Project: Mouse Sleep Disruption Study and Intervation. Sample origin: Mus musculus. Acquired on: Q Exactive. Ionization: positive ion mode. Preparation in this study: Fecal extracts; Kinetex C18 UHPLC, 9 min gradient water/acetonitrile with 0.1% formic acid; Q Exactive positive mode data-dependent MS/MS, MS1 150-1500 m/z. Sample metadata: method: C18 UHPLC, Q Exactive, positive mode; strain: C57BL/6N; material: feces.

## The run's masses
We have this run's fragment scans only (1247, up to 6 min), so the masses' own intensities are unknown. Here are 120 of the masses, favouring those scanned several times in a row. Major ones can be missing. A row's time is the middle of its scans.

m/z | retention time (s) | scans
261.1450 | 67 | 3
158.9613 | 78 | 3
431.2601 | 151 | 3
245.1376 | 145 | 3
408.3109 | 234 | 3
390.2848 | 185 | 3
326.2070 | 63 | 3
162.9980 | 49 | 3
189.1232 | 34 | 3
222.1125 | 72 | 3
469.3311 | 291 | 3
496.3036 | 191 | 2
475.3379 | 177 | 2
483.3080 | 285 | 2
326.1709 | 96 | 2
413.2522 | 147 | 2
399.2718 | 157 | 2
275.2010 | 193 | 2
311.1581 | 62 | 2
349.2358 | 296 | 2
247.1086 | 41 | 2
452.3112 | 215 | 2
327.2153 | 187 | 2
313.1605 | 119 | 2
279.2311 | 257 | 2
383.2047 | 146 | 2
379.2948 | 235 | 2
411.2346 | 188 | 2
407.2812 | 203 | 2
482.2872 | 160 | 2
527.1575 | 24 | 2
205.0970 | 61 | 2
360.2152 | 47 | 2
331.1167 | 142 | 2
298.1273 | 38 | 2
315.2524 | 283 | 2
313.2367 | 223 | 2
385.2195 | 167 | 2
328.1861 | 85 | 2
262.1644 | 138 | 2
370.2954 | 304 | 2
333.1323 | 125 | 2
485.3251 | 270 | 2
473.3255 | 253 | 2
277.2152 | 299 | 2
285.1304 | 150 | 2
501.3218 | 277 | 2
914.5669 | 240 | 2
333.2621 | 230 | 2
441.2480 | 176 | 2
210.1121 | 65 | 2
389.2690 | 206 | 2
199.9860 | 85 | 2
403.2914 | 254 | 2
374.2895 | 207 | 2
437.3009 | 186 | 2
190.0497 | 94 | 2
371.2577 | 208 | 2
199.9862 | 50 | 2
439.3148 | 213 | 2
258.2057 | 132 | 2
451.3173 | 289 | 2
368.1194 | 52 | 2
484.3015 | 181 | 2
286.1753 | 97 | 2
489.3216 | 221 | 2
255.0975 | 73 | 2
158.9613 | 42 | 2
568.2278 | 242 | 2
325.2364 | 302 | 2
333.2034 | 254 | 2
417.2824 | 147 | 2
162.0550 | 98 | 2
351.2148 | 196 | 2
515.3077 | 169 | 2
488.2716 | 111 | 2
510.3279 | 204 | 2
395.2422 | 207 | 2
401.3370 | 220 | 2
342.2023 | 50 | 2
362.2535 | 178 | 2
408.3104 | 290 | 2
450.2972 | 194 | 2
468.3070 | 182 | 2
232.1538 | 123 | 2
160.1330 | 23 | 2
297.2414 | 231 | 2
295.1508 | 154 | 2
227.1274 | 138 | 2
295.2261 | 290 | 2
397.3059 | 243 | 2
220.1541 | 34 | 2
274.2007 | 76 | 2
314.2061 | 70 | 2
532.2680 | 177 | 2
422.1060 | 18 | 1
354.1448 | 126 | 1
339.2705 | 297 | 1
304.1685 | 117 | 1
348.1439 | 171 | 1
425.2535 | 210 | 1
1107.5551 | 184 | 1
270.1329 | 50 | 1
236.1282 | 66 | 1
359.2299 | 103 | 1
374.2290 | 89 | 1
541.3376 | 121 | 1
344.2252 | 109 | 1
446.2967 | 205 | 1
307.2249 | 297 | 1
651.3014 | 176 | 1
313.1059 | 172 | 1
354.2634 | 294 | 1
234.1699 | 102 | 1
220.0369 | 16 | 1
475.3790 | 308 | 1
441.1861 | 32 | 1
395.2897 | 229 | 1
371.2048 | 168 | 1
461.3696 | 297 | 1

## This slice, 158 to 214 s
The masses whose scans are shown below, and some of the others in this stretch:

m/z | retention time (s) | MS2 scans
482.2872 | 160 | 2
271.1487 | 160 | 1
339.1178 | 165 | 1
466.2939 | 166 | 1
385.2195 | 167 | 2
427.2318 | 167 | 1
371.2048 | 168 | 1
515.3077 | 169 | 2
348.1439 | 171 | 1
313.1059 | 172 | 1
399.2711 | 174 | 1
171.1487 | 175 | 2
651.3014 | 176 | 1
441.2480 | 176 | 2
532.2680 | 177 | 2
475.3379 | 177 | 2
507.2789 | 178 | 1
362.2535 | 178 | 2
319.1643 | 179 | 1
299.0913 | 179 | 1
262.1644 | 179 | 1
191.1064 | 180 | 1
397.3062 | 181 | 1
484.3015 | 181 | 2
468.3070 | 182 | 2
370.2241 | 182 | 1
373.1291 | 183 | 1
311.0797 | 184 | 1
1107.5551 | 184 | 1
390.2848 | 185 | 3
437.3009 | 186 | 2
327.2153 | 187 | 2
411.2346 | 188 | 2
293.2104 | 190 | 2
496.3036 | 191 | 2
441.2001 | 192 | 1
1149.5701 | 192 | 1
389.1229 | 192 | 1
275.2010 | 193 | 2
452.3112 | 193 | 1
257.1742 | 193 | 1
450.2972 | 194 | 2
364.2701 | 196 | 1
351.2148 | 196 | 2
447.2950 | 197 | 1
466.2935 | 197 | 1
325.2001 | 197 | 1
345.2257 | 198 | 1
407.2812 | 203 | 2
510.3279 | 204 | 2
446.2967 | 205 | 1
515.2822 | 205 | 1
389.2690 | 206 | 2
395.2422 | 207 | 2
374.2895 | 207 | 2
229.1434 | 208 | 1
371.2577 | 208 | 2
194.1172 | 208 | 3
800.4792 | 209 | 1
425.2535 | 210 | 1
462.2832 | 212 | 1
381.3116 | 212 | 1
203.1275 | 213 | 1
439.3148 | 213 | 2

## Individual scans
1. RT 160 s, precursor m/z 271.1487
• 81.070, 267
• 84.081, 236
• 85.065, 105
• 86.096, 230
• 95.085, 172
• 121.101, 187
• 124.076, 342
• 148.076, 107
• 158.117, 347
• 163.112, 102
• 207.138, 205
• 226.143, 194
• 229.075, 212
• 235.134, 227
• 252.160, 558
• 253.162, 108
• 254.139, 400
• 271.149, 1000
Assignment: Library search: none. No formula scored well. By mass alone: 163.112 C11H15O+, 95.085 C7H11+, 86.096 C5H12N+, 84.081 C5H10N+, 81.070 C6H9+. Often a marker: 86.096 (leucine or isoleucine immonium), 84.081 (lysine or pipecolate immonium); isomers are possible.

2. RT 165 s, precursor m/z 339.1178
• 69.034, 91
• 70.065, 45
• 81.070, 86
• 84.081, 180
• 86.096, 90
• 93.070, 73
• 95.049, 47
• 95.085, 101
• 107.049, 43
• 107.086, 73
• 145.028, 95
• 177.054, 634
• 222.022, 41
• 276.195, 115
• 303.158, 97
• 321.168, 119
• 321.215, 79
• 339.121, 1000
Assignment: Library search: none. Ranked ion formulas (unconfirmed): C15H19N2O7+ 0.10. By mass alone: 107.086 C8H11+, 107.049 C7H7O+, 95.085 C7H11+, 93.070 C7H9+, 86.096 C5H12N+, 84.081 C5H10N+, 81.070 C6H9+, 70.065 C4H8N+. Often a marker: 84.081 (lysine or pipecolate immonium); isomers are possible.

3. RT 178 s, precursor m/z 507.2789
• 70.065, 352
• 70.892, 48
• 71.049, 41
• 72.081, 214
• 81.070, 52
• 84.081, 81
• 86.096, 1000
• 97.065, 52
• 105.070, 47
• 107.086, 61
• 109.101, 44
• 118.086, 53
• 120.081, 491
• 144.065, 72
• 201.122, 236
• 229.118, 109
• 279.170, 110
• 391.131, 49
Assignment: Likely formula C25H38N4O7 ([M+H]+, ion C25H39N4O7+). Class: Polypeptides.
Assigned peaks:
- 70.065 C4H8N+
- 71.049 C4H7O+
- 72.081 C4H10N+
- 81.070 C6H9+
- 84.081 C5H10N+
- 86.096 C5H12N+
- 97.065 C6H9O+
- 105.070 C8H9+
- 107.086 C8H11+
- 109.101 C8H13+
- 118.086 C5H12NO2+
- 120.081 C8H10N+
- 144.065 C6H10NO3+
- 201.122 C9H17N2O3+
- 229.118 C10H17N2O4+
- 279.170 C15H23N2O3+

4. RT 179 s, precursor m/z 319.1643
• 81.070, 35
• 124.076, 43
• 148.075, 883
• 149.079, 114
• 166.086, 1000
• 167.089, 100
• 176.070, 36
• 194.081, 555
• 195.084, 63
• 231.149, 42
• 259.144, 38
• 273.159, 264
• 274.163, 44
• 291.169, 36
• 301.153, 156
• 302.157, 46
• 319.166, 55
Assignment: Likely formula C17H22N2O4 ([M+H]+, ion C17H23N2O4+).
Assigned peaks:
- 124.076 C7H10NO+
- 148.075 C9H10NO+
- 166.086 C9H12NO2+
- 194.081 C10H12NO3+
- 231.149 C14H19N2O+
- 273.159 C16H21N2O2+
- 301.153 C17H21N2O3+
- 319.166 C17H23N2O4+ (precursor)

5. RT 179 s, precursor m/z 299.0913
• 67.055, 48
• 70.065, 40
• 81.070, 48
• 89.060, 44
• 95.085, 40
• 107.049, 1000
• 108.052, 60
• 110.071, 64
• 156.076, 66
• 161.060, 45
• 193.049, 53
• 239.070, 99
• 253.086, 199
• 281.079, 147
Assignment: Likely formula C17H14O5 ([M+H]+, ion C17H15O5+).
Assigned peaks:
- 67.055 C5H7+
- 81.070 C6H9+
- 107.049 C7H7O+
- 161.060 C10H9O2+
- 193.049 C10H9O4+
- 239.070 C15H11O3+
- 253.086 C16H13O3+
- 281.079 C17H13O4+
Chance of each structure for C17H14O5 [M+H]+:
- O=C1C=C(c2ccc(O)cc2O)C(Cc2ccc(O)cc2)O1, p=50%
- Eutypoid D, O=C1OCC(Cc2ccc(O)cc2)=C1c1cc(O)cc(O)c1, p=4%
- O=C(O)C=C1c2ccc(O)cc2OC1Cc1ccc(O)cc1, p=4%
- other, p=42%

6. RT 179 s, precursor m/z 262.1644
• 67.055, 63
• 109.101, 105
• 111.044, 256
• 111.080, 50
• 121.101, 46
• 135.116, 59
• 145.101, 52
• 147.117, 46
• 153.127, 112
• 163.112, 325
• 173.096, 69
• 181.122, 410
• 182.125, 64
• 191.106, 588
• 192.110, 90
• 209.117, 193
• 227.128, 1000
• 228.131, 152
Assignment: Likely formula C12H20O5 ([M+NH4]+, ion C12H24NO5+).
Assigned peaks:
- 67.055 C5H7+
- 109.101 C8H13+
- 111.044 C6H7O2+
- 111.080 C7H11O+
- 135.116 C10H15+
- 145.101 C11H13+
- 147.117 C11H15+
- 153.127 C10H17O+
- 163.112 C11H15O+
- 173.096 C12H13O+
- 181.122 C11H17O2+
- 191.106 C12H15O2+
- 209.117 C12H17O3+
- 227.128 C12H19O4+

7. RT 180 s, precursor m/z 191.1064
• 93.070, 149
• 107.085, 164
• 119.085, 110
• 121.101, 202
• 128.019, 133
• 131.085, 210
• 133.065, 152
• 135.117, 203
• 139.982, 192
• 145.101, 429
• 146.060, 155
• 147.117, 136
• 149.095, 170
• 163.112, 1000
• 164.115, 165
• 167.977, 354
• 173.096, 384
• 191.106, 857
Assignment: The ion is C12H15O2+.
Assigned peaks:
- 93.070 C7H9+
- 107.085 C8H11+
- 119.085 C9H11+
- 131.085 C10H11+
- 133.065 C9H9O+
- 135.117 C10H15+
- 145.101 C11H13+
- 147.117 C11H15+
- 149.095 C10H13O+
- 163.112 C11H15O+
- 173.096 C12H13O+
- 191.106 C12H15O2+ (precursor)

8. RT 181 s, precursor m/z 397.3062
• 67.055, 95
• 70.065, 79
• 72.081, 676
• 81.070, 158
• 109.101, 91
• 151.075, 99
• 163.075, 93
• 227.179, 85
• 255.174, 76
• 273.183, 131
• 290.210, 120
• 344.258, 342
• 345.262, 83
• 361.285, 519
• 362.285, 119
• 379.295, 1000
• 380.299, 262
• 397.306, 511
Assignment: The ion is C22H41N2O4+. Possibly formed in the source.
Assigned peaks:
- 67.055 C5H7+
- 70.065 C4H8N+
- 72.081 C4H10N+
- 81.070 C6H9+
- 109.101 C8H13+
- 151.075 C9H11O2+
- 163.075 C10H11O2+
- 344.258 C22H34NO2+
- 361.285 C22H37N2O2+
- 379.295 C22H39N2O3+
- 397.306 C22H41N2O4+ (precursor)

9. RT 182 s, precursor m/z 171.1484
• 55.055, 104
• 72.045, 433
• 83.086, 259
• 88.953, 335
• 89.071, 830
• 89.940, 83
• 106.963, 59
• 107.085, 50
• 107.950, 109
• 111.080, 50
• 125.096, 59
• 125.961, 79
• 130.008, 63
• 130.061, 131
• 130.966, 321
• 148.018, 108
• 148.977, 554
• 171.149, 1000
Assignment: The ion is C9H19N2O+.
Assigned peaks:
- 55.055 C4H7+
- 72.045 C3H6NO+
- 83.086 C6H11+
- 89.071 C3H9N2O+
- 107.085 C8H11+
- 111.080 C7H11O+
- 125.096 C8H13O+
- 171.149 C9H19N2O+ (precursor)
Chance of each structure for C9H18N2O [M+H]+:
- 3-Cyclohexyl-1,1-dimethylurea, CN(C)C(=O)NC1CCCCC1, p=37%
- other, p=63%

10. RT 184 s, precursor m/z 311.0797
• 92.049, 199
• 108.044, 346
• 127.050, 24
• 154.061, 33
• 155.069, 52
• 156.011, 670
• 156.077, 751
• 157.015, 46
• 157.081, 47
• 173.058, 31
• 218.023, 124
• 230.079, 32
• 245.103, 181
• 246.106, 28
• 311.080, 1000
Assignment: Level 2: Sulfadimethoxine | C12H14N4O4S | [M+H]+ | COc1cc(NS(=O)(=O)c2ccc(N)cc2)nc(OC)n1 Ambiguous: Sulfadoxine (COc1ncnc(NS(=O)(=O)c2ccc(N)cc2)c1OC) fits too. Belongs to Benzenoids > Benzene and substituted derivatives.
Assigned peaks:
- 92.049 C6H6N+
- 108.044 C6H6NO+
- 127.050 C5H7N2O2+
- 154.061 C6H8N3O2+
- 156.011 C6H6NO2S+
- 156.077 C6H10N3O2+
- 218.023 C6H8N3O4S+
- 245.103 C12H13N4O2+
- 311.080 C12H15N4O4S+ (precursor)

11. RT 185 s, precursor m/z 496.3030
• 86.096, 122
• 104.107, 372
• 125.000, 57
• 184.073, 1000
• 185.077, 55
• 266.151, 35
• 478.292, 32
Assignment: Lipid PC 15:0 (C23H46NO8P, [M+H]+); chains and positions are not fixed.
Assigned peaks:
- 86.096 C5H12N+
- 104.107 C5H14NO+
- 125.000 C2H6O4P+
- 184.073 C5H15NO4P+

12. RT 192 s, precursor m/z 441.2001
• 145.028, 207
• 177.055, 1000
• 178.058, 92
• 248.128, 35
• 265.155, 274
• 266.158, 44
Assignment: C24H28N2O6, seen as [M+H]+. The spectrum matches Diferuloyl putrescine, COc1cc(C=CC(=O)NCCCCNC(=O)C=Cc2ccc(O)c(OC)c2)ccc1O (MSI level 2). Class: Phenols.
Assigned peaks:
- 145.028 C9H5O2+
- 177.055 C10H9O3+ feruloyl acylium
- 248.128 C14H18NO3+
- 265.155 C14H21N2O3+

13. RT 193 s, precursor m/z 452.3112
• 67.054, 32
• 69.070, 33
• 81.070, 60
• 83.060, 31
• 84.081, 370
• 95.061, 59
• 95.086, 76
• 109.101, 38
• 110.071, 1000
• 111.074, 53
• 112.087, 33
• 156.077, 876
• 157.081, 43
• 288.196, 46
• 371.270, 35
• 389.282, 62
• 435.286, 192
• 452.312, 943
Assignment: Level 3: related to the [M+H-H2O]+ ion of His-CA, CC(CCC(=O)NC(Cc1c[nH]cn1)C(=O)O)C1CCC2C3C(O)CC4CC(O)CCC4(C)C3CC(O)C12C, with -C6H4 (-76.0313 Da). Ion formula C24H42N3O5+. The scaffold is a hypothesis.
Assigned peaks:
- 67.054 C5H7+
- 69.070 C5H9+
- 81.070 C6H9+
- 83.060 C4H7N2+
- 95.061 C5H7N2+
- 95.086 C7H11+
- 109.101 C8H13+
- 110.071 C5H8N3+
- 112.087 C5H10N3+
- 156.077 C6H10N3O2+
- 452.312 C24H42N3O5+ (precursor)

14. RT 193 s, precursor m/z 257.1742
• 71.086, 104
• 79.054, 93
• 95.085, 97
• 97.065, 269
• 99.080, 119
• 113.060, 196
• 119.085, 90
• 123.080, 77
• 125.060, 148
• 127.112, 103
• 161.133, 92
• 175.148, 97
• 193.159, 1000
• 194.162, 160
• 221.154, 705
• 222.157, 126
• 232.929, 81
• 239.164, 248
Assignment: The ion is C14H25O4+.
Assigned peaks:
- 71.086 C5H11+
- 79.054 C6H7+
- 95.085 C7H11+
- 97.065 C6H9O+
- 99.080 C6H11O+
- 113.060 C6H9O2+
- 119.085 C9H11+
- 123.080 C8H11O+
- 125.060 C7H9O2+
- 127.112 C8H15O+
- 161.133 C12H17+
- 175.148 C13H19+
- 193.159 C13H21O+
- 221.154 C14H21O2+
- 239.164 C14H23O3+

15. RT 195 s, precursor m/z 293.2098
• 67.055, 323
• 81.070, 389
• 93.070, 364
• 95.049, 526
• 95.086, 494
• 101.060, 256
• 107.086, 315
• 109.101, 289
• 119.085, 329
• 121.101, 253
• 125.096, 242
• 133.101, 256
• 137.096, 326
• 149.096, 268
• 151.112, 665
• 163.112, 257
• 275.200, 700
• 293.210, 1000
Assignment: The ion is C18H29O3+.
Assigned peaks:
- 67.055 C5H7+
- 81.070 C6H9+
- 93.070 C7H9+
- 95.049 C6H7O+
- 95.086 C7H11+
- 101.060 C5H9O2+
- 107.086 C8H11+
- 109.101 C8H13+
- 119.085 C9H11+
- 125.096 C8H13O+
- 133.101 C10H13+
- 137.096 C9H13O+
- 149.096 C10H13O+
- 151.112 C10H15O+
- 163.112 C11H15O+
- 275.200 C18H27O2+
- 293.210 C18H29O3+ (precursor)

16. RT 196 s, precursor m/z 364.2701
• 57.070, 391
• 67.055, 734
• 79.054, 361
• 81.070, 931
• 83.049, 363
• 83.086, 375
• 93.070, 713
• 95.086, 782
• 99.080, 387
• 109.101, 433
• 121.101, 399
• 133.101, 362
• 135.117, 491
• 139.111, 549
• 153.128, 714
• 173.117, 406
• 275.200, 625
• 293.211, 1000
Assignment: Likely formula C18H34O6 ([M+NH4]+, ion C18H38NO6+). Class: Fatty Acyls.
Assigned peaks:
- 57.070 C4H9+
- 67.055 C5H7+
- 79.054 C6H7+
- 81.070 C6H9+
- 83.049 C5H7O+
- 83.086 C6H11+
- 93.070 C7H9+
- 95.086 C7H11+
- 99.080 C6H11O+
- 109.101 C8H13+
- 133.101 C10H13+
- 135.117 C10H15+
- 139.111 C9H15O+
- 153.128 C10H17O+
- 173.117 C9H17O3+
- 275.200 C18H27O2+
- 293.211 C18H29O3+

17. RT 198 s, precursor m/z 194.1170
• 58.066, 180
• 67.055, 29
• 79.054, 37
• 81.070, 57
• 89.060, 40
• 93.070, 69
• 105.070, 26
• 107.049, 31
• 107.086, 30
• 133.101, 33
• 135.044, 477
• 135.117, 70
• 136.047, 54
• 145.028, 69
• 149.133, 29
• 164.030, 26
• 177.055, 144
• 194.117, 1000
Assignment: The ion is C11H16NO2+.
Assigned peaks:
- 58.066 C3H8N+
- 67.055 C5H7+
- 79.054 C6H7+
- 81.070 C6H9+
- 93.070 C7H9+
- 105.070 C8H9+
- 107.049 C7H7O+
- 107.086 C8H11+
- 133.101 C10H13+
- 135.044 C8H7O2+
- 135.117 C10H15+
- 194.117 C11H16NO2+ (precursor)
Chance of each structure for C11H16NO2 [M]+:
- (4-carboxyphenyl)methyl-trimethylazanium, C[N+](C)(C)Cc1ccc(C(=O)O)cc1, p=15%
- other, p=85%

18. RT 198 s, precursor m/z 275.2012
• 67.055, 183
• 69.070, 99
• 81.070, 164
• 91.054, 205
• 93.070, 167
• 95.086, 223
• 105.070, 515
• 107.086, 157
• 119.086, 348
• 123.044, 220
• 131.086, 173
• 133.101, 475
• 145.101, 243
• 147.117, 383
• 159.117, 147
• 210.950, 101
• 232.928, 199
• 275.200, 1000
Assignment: The ion is best explained as C18H27O2+.
Assigned peaks:
- 67.055 C5H7+
- 69.070 C5H9+
- 81.070 C6H9+
- 91.054 C7H7+
- 93.070 C7H9+
- 95.086 C7H11+
- 105.070 C8H9+
- 107.086 C8H11+
- 119.086 C9H11+
- 123.044 C7H7O2+
- 131.086 C10H11+
- 133.101 C10H13+
- 145.101 C11H13+
- 147.117 C11H15+
- 159.117 C12H15+
- 275.200 C18H27O2+ (precursor)

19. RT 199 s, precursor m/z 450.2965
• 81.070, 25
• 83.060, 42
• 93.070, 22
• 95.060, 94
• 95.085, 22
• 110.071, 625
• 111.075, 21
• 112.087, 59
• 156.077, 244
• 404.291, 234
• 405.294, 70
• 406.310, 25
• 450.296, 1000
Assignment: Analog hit: FA 18:2 amide of histidine | [M+H]+ | delta +31.9898 | +O2. Likely C24H39N3O5, observed as [M+H]+. Probably two more oxygens; the site is not known. The formula is firmer than the structure.
Assigned peaks:
- 81.070 C6H9+
- 83.060 C4H7N2+
- 95.060 C5H7N2+
- 95.085 C7H11+
- 110.071 C5H8N3+
- 112.087 C5H10N3+
- 156.077 C6H10N3O2+
- 404.291 C23H38N3O3+
- 450.296 C24H40N3O5+ (precursor)

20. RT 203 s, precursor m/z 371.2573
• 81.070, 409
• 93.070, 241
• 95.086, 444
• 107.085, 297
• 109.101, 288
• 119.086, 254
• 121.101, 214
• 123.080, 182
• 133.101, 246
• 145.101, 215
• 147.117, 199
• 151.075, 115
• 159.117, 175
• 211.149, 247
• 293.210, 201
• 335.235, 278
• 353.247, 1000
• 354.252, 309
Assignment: The ion is C24H35O3+. Class: Steroids and steroid derivatives.
Assigned peaks:
- 81.070 C6H9+
- 93.070 C7H9+
- 95.086 C7H11+
- 107.085 C8H11+
- 109.101 C8H13+
- 119.086 C9H11+
- 123.080 C8H11O+
- 133.101 C10H13+
- 145.101 C11H13+
- 147.117 C11H15+
- 151.075 C9H11O2+
- 159.117 C12H15+
- 211.149 C16H19+
- 293.210 C18H29O3+
- 335.235 C24H31O+
- 353.247 C24H33O2+

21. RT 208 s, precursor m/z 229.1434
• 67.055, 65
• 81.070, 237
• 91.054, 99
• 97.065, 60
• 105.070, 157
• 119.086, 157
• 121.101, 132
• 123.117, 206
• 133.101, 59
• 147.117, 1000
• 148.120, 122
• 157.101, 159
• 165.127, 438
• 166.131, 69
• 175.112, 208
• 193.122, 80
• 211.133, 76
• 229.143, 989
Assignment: Level 3: C12H20O4 | [M+H]+ | FA 12:2;O2 or isomer. (fatty acid).
Assigned peaks:
- 67.055 C5H7+
- 81.070 C6H9+
- 91.054 C7H7+
- 97.065 C6H9O+
- 105.070 C8H9+
- 119.086 C9H11+
- 123.117 C9H15+
- 133.101 C10H13+
- 147.117 C11H15+
- 157.101 C12H13+
- 165.127 C11H17O+
- 175.112 C12H15O+
- 193.122 C12H17O2+
- 229.143 C12H21O4+ (precursor)

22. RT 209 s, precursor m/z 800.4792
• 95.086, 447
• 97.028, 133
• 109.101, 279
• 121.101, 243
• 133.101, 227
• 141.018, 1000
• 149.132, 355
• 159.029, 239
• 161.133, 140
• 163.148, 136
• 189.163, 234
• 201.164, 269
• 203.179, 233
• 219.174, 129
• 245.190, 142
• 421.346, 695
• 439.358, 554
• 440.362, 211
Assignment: Likely formula C41H66O14 ([M+NH4]+, ion C41H70NO14+).
Assigned peaks:
- 95.086 C7H11+
- 97.028 C5H5O2+
- 109.101 C8H13+
- 133.101 C10H13+
- 141.018 C6H5O4+
- 149.132 C11H17+
- 159.029 C6H7O5+
- 161.133 C12H17+
- 163.148 C12H19+
- 189.163 C14H21+
- 201.164 C15H21+
- 203.179 C15H23+
- 219.174 C15H23O+
- 245.190 C17H25O+
- 421.346 C30H45O+
- 439.358 C30H47O2+

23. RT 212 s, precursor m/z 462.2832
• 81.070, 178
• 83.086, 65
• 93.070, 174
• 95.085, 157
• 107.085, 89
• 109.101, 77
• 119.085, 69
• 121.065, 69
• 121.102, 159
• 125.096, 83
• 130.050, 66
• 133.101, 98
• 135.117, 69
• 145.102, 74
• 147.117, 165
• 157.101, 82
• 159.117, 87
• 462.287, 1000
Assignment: Best ion formula, uncertain: C26H40NO6+.
Assigned peaks:
- 81.070 C6H9+
- 83.086 C6H11+
- 93.070 C7H9+
- 95.085 C7H11+
- 107.085 C8H11+
- 109.101 C8H13+
- 119.085 C9H11+
- 121.065 C8H9O+
- 125.096 C8H13O+
- 130.050 C5H8NO3+
- 133.101 C10H13+
- 135.117 C10H15+
- 145.102 C11H13+
- 147.117 C11H15+
- 157.101 C12H13+
- 159.117 C12H15+
- 462.287 C26H40NO6+ (precursor)

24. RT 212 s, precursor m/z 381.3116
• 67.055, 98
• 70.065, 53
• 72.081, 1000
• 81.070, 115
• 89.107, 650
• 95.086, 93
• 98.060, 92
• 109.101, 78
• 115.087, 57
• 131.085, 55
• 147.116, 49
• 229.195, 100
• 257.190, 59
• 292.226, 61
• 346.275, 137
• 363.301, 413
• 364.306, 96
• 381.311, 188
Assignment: The ion is C22H41N2O3+.
Assigned peaks:
- 67.055 C5H7+
- 70.065 C4H8N+
- 72.081 C4H10N+
- 81.070 C6H9+
- 89.107 C4H13N2+
- 95.086 C7H11+
- 98.060 C5H8NO+
- 109.101 C8H13+
- 115.087 C5H11N2O+
- 131.085 C10H11+
- 147.116 C11H15+
- 292.226 C18H30NO2+
- 346.275 C22H36NO2+
- 363.301 C22H39N2O2+
- 381.311 C22H41N2O3+ (precursor)

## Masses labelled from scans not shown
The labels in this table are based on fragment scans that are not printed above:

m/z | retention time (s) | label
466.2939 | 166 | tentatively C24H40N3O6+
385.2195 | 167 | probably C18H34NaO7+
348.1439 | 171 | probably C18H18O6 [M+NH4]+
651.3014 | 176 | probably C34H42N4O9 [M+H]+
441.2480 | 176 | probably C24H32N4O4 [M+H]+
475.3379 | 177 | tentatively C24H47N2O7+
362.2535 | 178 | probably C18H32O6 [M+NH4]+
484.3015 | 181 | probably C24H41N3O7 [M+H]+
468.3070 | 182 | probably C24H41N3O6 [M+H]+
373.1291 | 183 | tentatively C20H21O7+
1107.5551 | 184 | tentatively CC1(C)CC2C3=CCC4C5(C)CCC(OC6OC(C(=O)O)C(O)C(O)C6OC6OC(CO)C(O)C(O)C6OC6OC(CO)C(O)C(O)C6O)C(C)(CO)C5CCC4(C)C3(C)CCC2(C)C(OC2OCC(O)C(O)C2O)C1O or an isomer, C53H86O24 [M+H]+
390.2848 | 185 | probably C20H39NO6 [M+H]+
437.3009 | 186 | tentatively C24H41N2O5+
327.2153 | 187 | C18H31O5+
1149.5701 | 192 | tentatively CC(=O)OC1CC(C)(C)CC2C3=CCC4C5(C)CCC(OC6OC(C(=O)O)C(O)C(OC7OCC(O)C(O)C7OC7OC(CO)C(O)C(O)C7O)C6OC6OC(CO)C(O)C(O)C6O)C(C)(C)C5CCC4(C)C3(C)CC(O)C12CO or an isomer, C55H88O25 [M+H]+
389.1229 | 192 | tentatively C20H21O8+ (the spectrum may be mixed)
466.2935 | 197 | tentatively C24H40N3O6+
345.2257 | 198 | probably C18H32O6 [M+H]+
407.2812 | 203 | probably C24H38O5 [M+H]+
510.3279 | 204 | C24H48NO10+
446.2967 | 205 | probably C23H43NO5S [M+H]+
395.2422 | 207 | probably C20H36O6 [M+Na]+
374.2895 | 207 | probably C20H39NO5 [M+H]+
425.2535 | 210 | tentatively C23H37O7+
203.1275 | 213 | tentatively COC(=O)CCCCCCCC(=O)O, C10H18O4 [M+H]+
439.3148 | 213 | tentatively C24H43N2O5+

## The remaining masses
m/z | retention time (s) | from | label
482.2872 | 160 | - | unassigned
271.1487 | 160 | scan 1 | unassigned
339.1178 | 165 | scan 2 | unassigned
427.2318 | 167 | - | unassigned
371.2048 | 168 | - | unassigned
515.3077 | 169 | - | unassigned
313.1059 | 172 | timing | probably [M+H-H2O]+ of the molecule that gives 348.1439 (C18H18O6)
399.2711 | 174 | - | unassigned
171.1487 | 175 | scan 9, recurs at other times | C9H19N2O+ (perhaps background, or a peak's tail)
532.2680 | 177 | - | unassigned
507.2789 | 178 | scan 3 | probably C25H38N4O7 [M+H]+
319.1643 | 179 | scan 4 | probably C17H22N2O4 [M+H]+
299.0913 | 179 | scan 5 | probably C17H14O5 [M+H]+
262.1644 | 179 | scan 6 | probably C12H20O5 [M+NH4]+
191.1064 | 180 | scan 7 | C12H15O2+
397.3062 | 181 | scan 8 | C22H41N2O4+
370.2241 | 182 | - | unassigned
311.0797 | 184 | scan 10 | putatively Sulfadimethoxine or an isomer, C12H14N4O4S [M+H]+, often an added standard
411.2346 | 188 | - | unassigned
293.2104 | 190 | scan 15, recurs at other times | C18H29O3+ (perhaps background, or a peak's tail)
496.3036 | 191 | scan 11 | PC 15:0, C23H46NO8P [M+H]+
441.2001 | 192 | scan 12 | putatively Diferuloyl putrescine, C24H28N2O6 [M+H]+
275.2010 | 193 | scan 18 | C18H27O2+
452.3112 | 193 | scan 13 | C24H42N3O5+
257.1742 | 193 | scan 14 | C14H25O4+
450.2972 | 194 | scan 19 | probably C24H39N3O5 [M+H]+
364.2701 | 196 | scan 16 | probably C18H34O6 [M+NH4]+
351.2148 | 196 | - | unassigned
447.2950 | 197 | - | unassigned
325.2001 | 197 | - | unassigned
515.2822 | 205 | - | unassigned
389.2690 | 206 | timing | probably [M+H-H2O]+ of the molecule that gives 407.2812 (C24H38O5)
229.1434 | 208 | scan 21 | tentatively FA 12:2;O2 or an isomer, C12H20O4 [M+H]+
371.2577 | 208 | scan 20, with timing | probably [M+H-2H2O]+ of the molecule that gives 407.2812 (C24H38O5)
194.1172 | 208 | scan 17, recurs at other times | C11H16NO2+ (perhaps background, or a peak's tail)
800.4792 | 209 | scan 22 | probably C41H66O14 [M+NH4]+
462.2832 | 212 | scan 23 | tentatively C26H40NO6+
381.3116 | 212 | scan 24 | C22H41N2O3+

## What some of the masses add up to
- At 171 s, 2 masses probably come from one molecule, C18H18O6: 348.1439 [M+NH4]+ and 313.1059 [M+H-H2O]+.
- At 203 s, 3 masses probably come from one molecule, C24H38O5: 407.2812 [M+H]+, 389.2690 [M+H-H2O]+ and 371.2577 [M+H-2H2O]+.